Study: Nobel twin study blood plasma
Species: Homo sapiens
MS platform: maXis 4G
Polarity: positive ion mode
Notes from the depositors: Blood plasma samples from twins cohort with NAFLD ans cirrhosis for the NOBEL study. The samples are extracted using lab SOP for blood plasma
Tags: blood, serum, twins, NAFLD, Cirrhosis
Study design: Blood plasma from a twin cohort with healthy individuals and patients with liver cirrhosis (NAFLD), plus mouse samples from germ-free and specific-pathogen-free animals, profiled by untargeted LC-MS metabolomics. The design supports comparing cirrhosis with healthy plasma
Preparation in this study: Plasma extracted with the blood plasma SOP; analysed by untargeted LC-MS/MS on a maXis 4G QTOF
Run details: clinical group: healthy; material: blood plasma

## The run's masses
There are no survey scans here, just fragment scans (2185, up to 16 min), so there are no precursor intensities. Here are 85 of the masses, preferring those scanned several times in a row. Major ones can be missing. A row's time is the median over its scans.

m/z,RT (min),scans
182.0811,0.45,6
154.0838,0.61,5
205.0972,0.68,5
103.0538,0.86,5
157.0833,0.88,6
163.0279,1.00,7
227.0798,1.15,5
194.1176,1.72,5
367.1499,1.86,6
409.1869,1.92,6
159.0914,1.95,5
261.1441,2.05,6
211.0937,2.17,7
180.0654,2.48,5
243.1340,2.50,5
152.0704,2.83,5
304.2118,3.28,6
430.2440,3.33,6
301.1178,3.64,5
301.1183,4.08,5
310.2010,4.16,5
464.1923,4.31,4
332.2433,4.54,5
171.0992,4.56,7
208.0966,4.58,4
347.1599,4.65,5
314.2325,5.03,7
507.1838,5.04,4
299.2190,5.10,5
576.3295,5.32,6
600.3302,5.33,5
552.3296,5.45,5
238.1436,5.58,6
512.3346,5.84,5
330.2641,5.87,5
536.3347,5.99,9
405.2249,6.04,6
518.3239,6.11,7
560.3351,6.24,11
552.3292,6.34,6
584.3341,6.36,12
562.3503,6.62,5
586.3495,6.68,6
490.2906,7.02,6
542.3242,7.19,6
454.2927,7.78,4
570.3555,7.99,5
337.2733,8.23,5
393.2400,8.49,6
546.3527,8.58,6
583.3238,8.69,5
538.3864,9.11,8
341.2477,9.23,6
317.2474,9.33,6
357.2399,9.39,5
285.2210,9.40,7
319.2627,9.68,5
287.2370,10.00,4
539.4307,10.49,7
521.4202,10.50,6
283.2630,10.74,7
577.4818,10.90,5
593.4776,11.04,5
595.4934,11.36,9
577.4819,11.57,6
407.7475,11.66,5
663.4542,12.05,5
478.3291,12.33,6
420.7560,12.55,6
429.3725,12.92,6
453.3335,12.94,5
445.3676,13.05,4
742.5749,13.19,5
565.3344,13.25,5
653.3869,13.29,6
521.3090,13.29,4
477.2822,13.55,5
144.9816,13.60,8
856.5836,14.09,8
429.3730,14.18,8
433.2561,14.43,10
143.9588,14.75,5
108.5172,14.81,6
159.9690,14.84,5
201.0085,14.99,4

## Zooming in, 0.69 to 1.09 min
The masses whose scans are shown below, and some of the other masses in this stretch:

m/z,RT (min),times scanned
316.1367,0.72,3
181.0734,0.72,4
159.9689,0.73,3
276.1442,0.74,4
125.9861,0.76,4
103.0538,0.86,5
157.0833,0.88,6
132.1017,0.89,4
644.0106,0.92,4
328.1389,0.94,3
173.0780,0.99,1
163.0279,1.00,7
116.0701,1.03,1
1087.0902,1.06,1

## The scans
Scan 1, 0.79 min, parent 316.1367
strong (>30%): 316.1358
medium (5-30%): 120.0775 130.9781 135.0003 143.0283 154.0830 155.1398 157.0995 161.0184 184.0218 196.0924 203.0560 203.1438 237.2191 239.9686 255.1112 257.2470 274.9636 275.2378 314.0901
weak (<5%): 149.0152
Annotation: The ion is C12H23NNaO7+. This ion alone may not settle the call.

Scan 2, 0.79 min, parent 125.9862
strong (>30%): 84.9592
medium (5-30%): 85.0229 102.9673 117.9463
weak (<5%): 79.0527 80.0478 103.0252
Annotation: Likely calcium adduct ion: CaC3H4NO2+. Confidence 0.65.

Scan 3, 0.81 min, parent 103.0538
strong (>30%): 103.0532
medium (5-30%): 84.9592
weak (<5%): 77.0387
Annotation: Best ion formula, uncertain: C8H7+. This scan alone may not settle the call.

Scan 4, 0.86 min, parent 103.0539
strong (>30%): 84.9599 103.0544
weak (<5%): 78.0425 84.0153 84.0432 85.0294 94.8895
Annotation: The ion is C8H7+. Possibly formed in the source.

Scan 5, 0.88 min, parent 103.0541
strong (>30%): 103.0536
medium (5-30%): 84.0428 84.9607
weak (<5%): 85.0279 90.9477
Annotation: Best ion formula, uncertain: C8H7+. Possibly formed in the source.

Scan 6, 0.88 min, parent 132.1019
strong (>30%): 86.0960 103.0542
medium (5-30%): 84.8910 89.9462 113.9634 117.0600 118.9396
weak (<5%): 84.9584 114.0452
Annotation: [M+H]+ of C6H13NO2; a weak lead is Leucine, CC(C)CC(N)C(=O)O or something close to it. Confidence 0.59. Class: Carboxylic acids and derivatives.
Fragment ions: m/z 86.0960 C5H12N+ (loss of CH2O2)

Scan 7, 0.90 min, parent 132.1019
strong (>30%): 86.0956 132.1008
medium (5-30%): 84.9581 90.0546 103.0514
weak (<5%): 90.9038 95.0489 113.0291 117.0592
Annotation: [M+H]+ of C6H13NO2; a weak lead is Leucine, CC(C)CC(N)C(=O)O or something close to it. Confidence 0.56. Class: Carboxylic acids and derivatives. This scan alone may not settle the call.
Fragment ions: m/z 86.0956 C5H12N+ (loss of CH2O2); m/z 90.0546 C3H8NO2+ (loss of C3H6); m/z 132.1008 precursor

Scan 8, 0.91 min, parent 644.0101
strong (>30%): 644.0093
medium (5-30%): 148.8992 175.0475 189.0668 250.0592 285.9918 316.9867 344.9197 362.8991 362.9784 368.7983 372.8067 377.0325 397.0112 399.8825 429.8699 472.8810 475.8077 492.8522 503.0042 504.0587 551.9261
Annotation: Reads as inorganic or metal-containing ion. Confidence 0.65.

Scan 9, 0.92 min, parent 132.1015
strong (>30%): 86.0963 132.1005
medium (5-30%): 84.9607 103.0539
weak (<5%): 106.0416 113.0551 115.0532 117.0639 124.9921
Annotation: [M+H]+ of C6H13NO2; a weak lead is Leucine, CC(C)CC(N)C(=O)O or something close to it. Confidence 0.60. Class: Carboxylic acids and derivatives.
Fragment ions: m/z 86.0963 C5H12N+ (loss of CH2O2); m/z 132.1005 precursor

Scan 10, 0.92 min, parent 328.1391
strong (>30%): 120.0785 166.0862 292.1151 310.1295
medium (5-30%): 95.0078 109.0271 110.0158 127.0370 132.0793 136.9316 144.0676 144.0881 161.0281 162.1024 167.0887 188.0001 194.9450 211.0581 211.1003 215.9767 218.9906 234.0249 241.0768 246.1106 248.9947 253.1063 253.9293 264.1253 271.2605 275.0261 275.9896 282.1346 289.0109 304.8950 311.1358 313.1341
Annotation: The ion is C15H22NO7+.

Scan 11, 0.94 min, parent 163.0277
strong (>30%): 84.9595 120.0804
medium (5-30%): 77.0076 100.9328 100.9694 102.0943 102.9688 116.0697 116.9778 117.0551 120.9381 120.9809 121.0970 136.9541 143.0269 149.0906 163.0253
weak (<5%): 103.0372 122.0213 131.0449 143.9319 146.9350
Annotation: Reads as inorganic or metal-containing ion. This scan alone may not settle the call. Confidence 0.78.

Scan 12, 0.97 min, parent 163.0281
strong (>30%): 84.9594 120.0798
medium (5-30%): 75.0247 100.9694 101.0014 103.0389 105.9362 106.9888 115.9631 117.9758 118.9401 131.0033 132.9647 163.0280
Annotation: Reads as inorganic or metal-containing ion. This scan alone may not settle the call. Confidence 0.78.

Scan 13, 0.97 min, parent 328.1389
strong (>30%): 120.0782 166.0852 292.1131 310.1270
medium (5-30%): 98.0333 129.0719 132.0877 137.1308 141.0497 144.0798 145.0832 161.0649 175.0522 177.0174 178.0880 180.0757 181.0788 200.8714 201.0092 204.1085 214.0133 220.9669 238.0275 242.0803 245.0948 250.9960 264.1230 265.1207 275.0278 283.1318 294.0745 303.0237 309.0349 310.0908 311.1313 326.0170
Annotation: The ion is C15H22NO7+.

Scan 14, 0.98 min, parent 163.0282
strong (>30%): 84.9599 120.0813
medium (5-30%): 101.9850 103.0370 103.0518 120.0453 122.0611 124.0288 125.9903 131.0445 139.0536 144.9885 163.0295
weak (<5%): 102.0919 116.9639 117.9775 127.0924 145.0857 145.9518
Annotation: Reads as inorganic or metal-containing ion. This scan alone may not settle the call. Confidence 0.78.

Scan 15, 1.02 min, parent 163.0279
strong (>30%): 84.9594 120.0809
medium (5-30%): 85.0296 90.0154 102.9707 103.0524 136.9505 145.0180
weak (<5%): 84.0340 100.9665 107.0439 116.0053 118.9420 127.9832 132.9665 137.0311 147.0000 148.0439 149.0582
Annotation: Reads as inorganic or metal-containing ion. This scan alone may not settle the call. Confidence 0.78.

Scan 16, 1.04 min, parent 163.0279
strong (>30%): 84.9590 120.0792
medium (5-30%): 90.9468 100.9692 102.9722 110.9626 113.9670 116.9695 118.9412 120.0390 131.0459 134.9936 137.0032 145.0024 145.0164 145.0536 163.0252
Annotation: Reads as inorganic or metal-containing ion. This scan alone may not settle the call. Confidence 0.77.

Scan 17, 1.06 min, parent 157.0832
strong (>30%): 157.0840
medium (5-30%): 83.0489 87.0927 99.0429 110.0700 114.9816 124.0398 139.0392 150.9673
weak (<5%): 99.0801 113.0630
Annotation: Fragments with one fitting formula: 83.0489 C5H7O+. Formula: undetermined. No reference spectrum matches.

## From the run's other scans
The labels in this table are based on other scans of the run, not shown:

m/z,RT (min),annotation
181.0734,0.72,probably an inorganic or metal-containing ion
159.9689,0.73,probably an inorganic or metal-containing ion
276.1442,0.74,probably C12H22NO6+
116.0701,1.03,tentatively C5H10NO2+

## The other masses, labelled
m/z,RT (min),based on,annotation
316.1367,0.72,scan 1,probably C12H23NNaO7+
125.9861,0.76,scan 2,probably a calcium adduct ion
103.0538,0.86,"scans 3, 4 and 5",tentatively C8H7+
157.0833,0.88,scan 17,no label
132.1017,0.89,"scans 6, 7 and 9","tentatively Leucine or an isomer, C6H13NO2 [M+H]+"
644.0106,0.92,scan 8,probably an inorganic or metal-containing ion
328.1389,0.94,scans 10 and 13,probably C15H22NO7+
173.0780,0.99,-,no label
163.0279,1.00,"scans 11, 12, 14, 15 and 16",probably an inorganic or metal-containing ion
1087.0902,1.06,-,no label